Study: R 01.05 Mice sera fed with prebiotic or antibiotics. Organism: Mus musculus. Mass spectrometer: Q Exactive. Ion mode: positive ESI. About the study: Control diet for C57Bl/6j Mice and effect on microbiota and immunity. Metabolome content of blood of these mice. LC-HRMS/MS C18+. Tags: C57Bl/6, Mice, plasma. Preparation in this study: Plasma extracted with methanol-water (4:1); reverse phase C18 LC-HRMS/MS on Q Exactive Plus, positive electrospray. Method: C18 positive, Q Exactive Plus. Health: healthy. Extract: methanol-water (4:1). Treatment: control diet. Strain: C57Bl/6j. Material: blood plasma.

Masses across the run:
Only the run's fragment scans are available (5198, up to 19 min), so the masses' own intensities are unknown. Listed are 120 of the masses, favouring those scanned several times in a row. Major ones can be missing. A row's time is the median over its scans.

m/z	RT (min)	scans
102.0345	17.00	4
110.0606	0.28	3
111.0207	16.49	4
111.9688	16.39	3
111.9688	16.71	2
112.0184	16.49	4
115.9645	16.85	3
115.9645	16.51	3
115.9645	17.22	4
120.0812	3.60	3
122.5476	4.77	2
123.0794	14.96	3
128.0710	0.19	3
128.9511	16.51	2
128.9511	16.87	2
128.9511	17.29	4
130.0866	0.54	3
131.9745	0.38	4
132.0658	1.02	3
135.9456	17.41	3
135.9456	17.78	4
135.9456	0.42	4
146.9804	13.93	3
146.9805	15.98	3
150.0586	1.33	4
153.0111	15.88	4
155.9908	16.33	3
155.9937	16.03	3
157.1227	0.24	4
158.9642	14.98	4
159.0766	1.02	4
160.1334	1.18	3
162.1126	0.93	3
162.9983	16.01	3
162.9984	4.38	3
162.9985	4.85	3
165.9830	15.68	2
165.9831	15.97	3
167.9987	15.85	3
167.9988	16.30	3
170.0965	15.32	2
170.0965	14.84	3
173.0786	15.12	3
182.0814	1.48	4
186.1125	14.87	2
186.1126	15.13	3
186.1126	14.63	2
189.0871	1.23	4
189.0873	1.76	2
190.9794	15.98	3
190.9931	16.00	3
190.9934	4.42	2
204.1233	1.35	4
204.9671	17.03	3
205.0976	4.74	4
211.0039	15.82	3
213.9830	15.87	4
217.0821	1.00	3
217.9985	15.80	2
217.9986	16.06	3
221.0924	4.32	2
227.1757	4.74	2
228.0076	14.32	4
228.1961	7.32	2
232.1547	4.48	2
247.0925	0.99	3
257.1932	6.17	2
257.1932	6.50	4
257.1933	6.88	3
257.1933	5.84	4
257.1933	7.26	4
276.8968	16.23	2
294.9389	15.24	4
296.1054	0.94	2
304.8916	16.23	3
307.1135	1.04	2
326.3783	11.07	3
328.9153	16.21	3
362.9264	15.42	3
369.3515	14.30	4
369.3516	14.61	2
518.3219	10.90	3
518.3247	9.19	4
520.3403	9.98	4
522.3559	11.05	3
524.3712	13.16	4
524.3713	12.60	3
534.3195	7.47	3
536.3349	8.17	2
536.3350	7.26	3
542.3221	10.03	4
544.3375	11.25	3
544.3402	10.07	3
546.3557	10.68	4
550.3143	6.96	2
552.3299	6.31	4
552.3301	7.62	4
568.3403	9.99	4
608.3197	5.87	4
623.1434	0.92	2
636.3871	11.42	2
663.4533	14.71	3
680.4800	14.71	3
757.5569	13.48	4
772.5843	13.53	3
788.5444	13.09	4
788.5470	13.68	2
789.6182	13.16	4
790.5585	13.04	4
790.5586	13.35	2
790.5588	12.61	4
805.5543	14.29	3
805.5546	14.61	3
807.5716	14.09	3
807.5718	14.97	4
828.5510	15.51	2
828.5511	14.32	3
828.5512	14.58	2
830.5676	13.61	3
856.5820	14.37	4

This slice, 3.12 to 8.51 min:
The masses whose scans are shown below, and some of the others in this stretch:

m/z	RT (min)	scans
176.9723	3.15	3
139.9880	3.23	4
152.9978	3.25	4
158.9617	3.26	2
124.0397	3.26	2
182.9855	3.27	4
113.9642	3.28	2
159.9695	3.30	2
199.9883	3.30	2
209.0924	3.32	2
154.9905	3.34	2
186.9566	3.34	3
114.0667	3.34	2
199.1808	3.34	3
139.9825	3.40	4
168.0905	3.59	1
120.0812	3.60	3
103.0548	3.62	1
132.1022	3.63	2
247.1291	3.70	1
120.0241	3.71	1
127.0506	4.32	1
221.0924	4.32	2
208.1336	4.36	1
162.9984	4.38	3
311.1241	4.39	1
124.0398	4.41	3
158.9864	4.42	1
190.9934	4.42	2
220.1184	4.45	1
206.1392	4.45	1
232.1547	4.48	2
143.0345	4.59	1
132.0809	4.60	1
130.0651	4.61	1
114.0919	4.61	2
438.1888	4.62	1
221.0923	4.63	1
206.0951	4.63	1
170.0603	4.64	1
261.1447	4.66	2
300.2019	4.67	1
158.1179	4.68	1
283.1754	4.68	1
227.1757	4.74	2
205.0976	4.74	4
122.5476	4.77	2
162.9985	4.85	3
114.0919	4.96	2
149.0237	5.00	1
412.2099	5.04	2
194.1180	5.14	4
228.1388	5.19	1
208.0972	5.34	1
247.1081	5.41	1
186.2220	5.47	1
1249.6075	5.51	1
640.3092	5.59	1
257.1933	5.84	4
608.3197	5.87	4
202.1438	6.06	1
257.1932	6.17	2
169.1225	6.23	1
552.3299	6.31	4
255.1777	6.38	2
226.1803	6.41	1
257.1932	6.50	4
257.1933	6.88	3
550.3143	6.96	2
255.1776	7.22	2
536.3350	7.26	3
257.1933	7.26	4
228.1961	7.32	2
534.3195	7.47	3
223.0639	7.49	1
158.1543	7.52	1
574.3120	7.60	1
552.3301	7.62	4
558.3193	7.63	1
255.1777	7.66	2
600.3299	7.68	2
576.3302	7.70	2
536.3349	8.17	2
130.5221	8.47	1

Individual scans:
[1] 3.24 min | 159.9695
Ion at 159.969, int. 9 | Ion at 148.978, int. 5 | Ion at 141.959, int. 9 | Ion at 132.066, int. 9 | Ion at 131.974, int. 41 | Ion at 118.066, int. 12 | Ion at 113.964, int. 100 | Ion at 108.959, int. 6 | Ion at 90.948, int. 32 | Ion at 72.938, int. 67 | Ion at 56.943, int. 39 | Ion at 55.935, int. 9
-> Likely inorganic or metal-containing ion.

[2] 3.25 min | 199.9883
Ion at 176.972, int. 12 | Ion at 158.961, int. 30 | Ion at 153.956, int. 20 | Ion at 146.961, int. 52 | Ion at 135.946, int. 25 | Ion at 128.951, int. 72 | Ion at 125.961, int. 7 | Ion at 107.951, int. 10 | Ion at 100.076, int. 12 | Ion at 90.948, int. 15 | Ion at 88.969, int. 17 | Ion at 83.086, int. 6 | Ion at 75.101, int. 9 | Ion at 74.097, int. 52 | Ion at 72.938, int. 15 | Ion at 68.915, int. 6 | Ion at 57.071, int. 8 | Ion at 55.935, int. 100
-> Likely inorganic or metal-containing ion.

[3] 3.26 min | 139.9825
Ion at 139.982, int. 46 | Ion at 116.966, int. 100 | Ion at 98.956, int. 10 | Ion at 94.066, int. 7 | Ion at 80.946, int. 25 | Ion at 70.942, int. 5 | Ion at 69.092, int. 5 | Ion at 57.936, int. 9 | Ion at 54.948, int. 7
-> Likely inorganic or metal-containing ion.

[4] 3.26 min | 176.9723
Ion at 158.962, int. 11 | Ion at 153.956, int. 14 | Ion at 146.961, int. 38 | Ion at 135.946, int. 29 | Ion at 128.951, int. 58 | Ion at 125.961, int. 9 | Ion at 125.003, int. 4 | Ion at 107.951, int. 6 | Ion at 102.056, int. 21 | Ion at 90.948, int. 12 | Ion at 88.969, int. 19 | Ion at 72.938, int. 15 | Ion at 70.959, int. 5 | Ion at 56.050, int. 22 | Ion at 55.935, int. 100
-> Likely inorganic or metal-containing ion.

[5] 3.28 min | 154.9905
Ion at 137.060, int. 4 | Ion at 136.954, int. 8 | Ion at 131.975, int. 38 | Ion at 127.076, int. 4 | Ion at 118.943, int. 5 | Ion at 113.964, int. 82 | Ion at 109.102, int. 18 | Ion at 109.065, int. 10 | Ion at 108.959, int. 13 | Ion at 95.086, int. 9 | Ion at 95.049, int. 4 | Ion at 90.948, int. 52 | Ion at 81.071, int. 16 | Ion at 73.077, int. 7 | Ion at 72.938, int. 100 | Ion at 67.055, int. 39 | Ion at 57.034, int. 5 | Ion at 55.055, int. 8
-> Likely iron adduct ion: FeC4H7N2O+.

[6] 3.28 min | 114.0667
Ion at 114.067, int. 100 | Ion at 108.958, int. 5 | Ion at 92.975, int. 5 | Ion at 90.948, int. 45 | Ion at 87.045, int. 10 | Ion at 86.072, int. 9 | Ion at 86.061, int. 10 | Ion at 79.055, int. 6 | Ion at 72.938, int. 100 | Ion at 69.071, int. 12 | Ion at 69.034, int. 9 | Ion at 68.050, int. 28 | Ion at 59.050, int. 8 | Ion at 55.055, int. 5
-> Tentative composition C4H8N3O+.

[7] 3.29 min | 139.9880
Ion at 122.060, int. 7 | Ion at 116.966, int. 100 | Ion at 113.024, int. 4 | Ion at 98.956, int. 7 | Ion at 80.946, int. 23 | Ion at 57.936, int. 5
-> Likely inorganic or metal-containing ion.

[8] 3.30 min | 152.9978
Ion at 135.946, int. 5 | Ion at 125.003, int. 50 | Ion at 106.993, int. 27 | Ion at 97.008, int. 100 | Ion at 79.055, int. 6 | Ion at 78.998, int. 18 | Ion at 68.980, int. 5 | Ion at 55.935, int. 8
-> Likely metal adduct ion.

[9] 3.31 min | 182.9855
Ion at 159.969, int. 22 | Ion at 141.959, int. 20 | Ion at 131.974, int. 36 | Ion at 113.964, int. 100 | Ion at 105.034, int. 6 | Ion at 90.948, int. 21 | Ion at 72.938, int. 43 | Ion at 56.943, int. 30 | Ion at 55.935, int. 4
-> Likely inorganic or metal-containing ion.

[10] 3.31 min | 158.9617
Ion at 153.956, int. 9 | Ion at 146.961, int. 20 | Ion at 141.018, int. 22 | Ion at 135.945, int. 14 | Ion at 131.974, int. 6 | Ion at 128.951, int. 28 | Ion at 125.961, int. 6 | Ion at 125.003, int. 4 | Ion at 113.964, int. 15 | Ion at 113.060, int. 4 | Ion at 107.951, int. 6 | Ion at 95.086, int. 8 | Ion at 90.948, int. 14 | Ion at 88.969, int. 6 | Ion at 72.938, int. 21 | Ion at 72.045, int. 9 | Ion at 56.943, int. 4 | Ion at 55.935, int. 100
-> Likely salt cluster ion.

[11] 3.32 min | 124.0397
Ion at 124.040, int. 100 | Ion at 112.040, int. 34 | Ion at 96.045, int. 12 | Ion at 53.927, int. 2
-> C6H6NO2+; most likely C6H5NO2 as [M+H]+. No structure assigned. This scan alone may not settle the call.
Peak assignments:
  96.045: C5H6NO+
  124.040: precursor
Possible structures for C6H5NO2 [M+H]+ (probability):
  22% Picolinic acid, O=C(O)c1ccccn1
  78% something else

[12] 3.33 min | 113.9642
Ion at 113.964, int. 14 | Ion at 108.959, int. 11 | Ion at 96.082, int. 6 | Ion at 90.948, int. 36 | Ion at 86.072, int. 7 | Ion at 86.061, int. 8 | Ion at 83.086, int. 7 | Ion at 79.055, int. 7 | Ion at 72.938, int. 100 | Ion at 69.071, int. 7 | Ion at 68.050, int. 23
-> Likely iron adduct ion: FeC2H4NO+.

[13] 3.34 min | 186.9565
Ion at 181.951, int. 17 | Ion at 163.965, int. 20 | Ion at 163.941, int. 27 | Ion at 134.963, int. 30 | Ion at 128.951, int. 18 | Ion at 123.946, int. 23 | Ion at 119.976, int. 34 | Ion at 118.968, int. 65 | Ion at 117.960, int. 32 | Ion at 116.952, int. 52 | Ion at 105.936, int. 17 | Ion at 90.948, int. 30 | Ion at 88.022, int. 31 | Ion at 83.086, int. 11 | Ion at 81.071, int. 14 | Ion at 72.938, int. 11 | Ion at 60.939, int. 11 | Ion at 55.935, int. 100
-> Likely inorganic or metal-containing ion.

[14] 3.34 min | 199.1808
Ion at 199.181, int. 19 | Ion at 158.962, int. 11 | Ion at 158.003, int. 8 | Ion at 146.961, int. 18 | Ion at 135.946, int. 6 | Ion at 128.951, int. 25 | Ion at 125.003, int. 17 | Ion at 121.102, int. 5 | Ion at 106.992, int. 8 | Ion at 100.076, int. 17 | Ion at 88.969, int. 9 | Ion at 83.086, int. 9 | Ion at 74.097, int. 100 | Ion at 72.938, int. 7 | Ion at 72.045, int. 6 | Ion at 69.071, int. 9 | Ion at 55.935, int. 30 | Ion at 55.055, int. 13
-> Tentative composition C11H23N2O+.
Peak assignments:
  55.055: C4H7+
  69.071: C5H9+
  72.045: C3H6NO+
  74.097: C4H12N+
  83.086: C6H11+
  100.076: C5H10NO+
  121.102: C9H13+
  199.181: precursor
Possible structures for C11H22N2O [M+H]+ (probability):
  35% 3-cyclohexyl-1,1-diethylurea, CCN(CC)C(=O)NC1CCCCC1
  65% something else

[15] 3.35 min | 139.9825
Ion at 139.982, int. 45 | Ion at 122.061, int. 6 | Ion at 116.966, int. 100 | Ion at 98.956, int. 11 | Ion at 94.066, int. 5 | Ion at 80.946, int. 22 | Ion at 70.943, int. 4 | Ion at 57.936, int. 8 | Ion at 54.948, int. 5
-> Likely inorganic or metal-containing ion.

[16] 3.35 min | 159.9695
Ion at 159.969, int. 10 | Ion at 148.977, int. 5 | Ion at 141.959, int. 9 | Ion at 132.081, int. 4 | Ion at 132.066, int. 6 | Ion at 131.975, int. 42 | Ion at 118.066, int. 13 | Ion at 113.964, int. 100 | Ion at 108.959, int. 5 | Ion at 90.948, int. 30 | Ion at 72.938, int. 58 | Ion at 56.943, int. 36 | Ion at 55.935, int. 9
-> Likely inorganic or metal-containing ion.

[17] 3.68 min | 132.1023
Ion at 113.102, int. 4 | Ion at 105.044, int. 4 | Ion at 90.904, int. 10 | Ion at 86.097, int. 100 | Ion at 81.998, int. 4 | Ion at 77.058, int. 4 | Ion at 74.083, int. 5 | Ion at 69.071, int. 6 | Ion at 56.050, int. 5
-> Likely Leucine, CC(C)CC(N)C(=O)O or a close isomer (C6H13NO2, [M+H]+). Likely class: Carboxylic acids and derivatives.
Peak assignments:
  56.050: C3H6N+
  69.071: C5H9+
  86.097: C5H12N+
Possible structures for C6H13NO2 [M+H]+ (probability):
  39% Leucine, CC(C)CC(N)C(=O)O
  61% something else

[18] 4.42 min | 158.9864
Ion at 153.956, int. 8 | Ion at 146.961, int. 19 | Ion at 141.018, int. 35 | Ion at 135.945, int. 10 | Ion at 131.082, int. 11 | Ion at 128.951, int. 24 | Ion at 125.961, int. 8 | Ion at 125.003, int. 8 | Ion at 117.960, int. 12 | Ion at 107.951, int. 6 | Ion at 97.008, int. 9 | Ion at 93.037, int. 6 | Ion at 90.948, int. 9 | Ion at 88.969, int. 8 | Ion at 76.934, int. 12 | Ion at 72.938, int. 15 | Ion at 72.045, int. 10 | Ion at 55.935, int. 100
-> Likely inorganic or metal-containing ion. This scan alone may not settle the call.

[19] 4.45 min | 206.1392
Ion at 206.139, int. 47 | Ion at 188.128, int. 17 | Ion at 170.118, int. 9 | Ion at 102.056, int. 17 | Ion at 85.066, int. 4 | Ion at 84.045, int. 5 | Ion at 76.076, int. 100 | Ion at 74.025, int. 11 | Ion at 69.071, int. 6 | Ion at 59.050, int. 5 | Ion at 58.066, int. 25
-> C9H19NO4, seen as [M+H]+. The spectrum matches Dexpanthenol, CC(C)(CO)C(O)C(=O)NCCCO (MSI level 2). Belongs to Lipids and lipid-like molecules / Fatty Acyls.
Peak assignments:
  58.066: C3H8N+
  59.050: C3H7O+
  69.071: C5H9+
  74.025: C2H4NO2+
  76.076: C3H10NO+
  84.045: C4H6NO+
  85.066: C5H9O+
  102.056: C4H8NO2+ (piece *C(=O)NCCCO)
  170.118: C9H16NO2+
  188.128: C9H18NO3+
  206.139: precursor

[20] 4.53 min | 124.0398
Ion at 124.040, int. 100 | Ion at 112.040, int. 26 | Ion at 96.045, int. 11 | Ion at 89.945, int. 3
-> Tentative composition C6H6NO2+.
Peak assignments:
  96.045: C5H6NO+
  124.040: precursor
Possible structures for C6H5NO2 [M+H]+ (probability):
  11% Isonicotinic acid, O=C(O)c1ccncc1
  89% something else

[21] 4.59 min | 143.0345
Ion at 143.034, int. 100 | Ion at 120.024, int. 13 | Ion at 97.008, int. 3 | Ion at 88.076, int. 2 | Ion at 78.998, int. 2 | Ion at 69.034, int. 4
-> Losses from the precursor: C2H2O3 to 69.034. Formula: undetermined. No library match.

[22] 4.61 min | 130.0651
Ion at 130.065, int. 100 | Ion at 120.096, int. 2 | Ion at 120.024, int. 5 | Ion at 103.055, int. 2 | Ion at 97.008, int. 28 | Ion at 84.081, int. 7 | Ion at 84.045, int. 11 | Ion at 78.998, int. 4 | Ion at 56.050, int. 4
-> The ion is C9H8N+.

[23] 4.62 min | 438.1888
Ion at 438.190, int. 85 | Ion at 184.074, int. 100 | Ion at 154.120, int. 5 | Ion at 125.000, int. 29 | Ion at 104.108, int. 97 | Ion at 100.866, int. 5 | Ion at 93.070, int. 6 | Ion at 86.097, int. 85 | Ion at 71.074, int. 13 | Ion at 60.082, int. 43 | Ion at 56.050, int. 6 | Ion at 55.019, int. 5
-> Formula candidates: C18H33NO9P+, score 0.39; C23H29NNaO6+, score 0.27. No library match.

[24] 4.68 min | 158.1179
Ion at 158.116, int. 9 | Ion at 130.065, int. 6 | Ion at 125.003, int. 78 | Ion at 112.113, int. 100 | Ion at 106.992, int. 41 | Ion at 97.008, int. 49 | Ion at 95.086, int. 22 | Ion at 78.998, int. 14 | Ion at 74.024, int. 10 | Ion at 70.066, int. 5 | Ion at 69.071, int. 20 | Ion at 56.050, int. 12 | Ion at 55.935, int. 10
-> The ion is C8H16NO2+.

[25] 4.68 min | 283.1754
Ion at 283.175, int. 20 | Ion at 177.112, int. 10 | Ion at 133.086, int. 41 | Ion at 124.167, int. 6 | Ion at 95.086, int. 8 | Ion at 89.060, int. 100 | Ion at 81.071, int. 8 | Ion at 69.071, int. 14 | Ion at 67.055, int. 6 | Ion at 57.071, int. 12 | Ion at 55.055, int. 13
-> Best structure, with high confidence: Hexaethylene glycol, OCCOCCOCCOCCOCCOCCO (C12H26O7, [M+H]+).
Peak assignments:
  55.055: C4H7+
  57.071: C4H9+
  67.055: C5H7+
  69.071: C5H9+
  81.071: C6H9+
  89.060: C4H9O2+ (piece *CCOCCO)
  95.086: C7H11+
  133.086: C6H13O3+ (piece *CCOCCOCCO)
  177.112: C8H17O4+ (piece *CCOCCOCCOCCO)
  283.175: precursor
Possible structures for C12H26O7 [M+H]+ (probability):
  91% Hexaethylene glycol, OCCOCCOCCOCCOCCOCCO
  9% something else

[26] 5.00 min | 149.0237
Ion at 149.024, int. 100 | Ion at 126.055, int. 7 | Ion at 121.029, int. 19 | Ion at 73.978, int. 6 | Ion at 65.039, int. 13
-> The ion is C8H5O3+.
Peak assignments:
  65.039: C5H5+
  121.029: C7H5O2+
  149.024: precursor

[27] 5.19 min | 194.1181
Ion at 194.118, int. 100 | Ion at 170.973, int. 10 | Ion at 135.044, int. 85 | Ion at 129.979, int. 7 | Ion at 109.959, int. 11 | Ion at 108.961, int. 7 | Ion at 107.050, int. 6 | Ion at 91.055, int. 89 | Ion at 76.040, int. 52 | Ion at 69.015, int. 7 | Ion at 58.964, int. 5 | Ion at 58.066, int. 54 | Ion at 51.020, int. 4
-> The ion is C11H16NO2+.
Peak assignments:
  58.066: C3H8N+
  76.040: C2H6NO2+
  91.055: C7H7+
  107.050: C7H7O+
  135.044: C8H7O2+
  194.118: precursor

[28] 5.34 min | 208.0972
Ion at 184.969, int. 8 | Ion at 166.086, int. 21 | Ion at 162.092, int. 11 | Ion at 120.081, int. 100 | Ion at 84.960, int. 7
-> Likely Phenylpropionylglycine, O=C(O)CNC(=O)CCc1ccccc1 (C11H13NO3, [M+H]+). Likely class: Carboxylic acids and derivatives. This scan alone may not settle the call.
Peak assignments:
  120.081: C8H10N+
  162.092: C10H12NO+
  166.086: C9H12NO2+
Possible structures for C11H13NO3 [M+H]+ (probability):
  76% Phenylpropionylglycine, O=C(O)CNC(=O)CCc1ccccc1
  24% something else

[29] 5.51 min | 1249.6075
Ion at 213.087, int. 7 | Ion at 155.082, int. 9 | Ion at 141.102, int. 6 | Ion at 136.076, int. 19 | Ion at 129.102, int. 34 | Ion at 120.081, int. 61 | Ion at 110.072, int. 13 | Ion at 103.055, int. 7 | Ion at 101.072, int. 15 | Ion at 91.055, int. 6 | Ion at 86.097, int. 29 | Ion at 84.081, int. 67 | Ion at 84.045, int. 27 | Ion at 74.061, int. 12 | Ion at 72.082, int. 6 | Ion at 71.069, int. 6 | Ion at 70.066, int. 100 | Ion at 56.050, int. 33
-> Formula: undetermined. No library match.

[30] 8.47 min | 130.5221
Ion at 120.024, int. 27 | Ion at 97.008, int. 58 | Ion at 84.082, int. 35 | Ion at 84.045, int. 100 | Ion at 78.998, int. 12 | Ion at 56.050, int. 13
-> Formula: undetermined. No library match.

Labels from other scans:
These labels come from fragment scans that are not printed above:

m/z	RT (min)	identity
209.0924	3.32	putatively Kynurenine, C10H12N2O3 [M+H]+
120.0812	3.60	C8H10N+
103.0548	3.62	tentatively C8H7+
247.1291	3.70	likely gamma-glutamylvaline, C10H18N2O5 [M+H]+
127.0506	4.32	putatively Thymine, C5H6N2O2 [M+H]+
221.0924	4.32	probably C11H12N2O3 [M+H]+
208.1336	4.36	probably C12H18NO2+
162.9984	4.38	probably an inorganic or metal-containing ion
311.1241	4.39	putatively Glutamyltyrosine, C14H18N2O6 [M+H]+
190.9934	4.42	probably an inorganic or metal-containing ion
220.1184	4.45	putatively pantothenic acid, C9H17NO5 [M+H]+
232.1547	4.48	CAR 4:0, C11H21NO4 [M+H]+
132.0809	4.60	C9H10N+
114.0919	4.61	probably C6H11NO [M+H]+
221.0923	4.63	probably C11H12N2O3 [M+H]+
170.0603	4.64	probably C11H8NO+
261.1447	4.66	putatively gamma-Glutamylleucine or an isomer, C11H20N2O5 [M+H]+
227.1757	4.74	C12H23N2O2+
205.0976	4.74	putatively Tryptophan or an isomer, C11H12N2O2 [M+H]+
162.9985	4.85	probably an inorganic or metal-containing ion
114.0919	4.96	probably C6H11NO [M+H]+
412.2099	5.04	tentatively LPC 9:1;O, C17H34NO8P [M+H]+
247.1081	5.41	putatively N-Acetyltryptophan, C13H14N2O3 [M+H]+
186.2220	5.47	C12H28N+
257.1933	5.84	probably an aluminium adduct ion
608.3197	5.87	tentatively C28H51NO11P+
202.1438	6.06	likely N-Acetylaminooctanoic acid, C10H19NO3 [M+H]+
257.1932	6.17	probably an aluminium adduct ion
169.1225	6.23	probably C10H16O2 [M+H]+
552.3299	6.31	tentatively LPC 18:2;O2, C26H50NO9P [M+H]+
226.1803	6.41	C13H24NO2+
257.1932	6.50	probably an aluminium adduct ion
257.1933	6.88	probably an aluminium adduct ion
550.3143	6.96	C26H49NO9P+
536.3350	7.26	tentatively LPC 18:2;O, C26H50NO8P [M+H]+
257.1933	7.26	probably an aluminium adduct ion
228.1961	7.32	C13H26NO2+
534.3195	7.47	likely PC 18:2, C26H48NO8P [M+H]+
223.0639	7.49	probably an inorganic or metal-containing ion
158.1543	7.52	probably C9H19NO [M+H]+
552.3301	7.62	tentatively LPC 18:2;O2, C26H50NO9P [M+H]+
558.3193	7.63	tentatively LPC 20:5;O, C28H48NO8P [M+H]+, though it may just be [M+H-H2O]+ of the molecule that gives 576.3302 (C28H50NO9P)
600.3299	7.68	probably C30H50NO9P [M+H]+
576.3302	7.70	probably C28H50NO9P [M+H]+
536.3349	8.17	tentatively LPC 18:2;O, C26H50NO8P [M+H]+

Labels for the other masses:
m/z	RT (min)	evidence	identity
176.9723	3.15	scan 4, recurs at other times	probably an inorganic or metal-containing ion (perhaps background, or a peak's tail)
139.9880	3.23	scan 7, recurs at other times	probably an inorganic or metal-containing ion (perhaps background, or a peak's tail)
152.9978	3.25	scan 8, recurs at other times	probably a metal adduct ion (perhaps background, or a peak's tail)
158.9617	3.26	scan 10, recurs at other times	probably a salt cluster ion (perhaps background, or a peak's tail)
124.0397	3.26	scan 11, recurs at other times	probably C6H5NO2 [M+H]+ (perhaps background, or a peak's tail)
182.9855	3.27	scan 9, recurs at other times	probably an inorganic or metal-containing ion (perhaps background, or a peak's tail)
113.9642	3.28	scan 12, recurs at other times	probably an iron adduct ion (perhaps background, or a peak's tail)
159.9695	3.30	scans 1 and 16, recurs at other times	probably an inorganic or metal-containing ion (perhaps background, or a peak's tail)
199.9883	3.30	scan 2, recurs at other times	probably an inorganic or metal-containing ion (perhaps background, or a peak's tail)
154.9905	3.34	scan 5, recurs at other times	probably an iron adduct ion (perhaps background, or a peak's tail)
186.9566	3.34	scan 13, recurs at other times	probably an inorganic or metal-containing ion (perhaps background, or a peak's tail)
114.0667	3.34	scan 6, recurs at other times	tentatively C4H8N3O+ (perhaps background, or a peak's tail)
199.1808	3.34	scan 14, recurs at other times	tentatively C11H23N2O+ (perhaps background, or a peak's tail)
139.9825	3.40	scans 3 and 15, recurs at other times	probably an inorganic or metal-containing ion (perhaps background, or a peak's tail)
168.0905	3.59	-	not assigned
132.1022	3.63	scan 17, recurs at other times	likely Leucine or an isomer, C6H13NO2 [M+H]+ (perhaps background, or a peak's tail)
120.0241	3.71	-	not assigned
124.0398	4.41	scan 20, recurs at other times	tentatively C6H6NO2+ (perhaps background, or a peak's tail)
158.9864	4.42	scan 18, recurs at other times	probably an inorganic or metal-containing ion (perhaps background, or a peak's tail)
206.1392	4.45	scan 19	putatively Dexpanthenol, C9H19NO4 [M+H]+
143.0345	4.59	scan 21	not assigned
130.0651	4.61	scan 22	probably C9H8N+
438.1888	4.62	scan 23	not assigned
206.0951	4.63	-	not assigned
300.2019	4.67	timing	probably [M+NH4]+ of the molecule that gives 283.1754 (Hexaethylene glycol), usually a lab contaminant
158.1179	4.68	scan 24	probably C8H16NO2+
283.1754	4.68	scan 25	Hexaethylene glycol, C12H26O7 [M+H]+, usually a lab contaminant
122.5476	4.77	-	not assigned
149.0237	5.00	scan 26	C8H5O3+
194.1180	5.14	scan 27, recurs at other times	C11H16NO2+ (perhaps background, or a peak's tail)
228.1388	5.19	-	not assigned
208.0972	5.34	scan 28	likely Phenylpropionylglycine, C11H13NO3 [M+H]+
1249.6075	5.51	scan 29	not assigned
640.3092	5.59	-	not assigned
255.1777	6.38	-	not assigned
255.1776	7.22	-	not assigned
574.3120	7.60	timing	probably [M+Na]+ of the molecule that gives 552.3301 (tentatively LPC 18:2;O2)
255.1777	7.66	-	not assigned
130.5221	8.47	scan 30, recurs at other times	not assigned (perhaps background, or a peak's tail)

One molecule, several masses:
- At 4.68 min, 2 masses probably come from one molecule, Hexaethylene glycol (C12H26O7), usually a lab contaminant: 283.1754 [M+H]+ and 300.2019 [M+NH4]+.
- At 7.62 min, 2 masses probably come from one molecule, tentatively LPC 18:2;O2 (C26H50NO9P): 552.3301 [M+H]+ and 574.3120 [M+Na]+.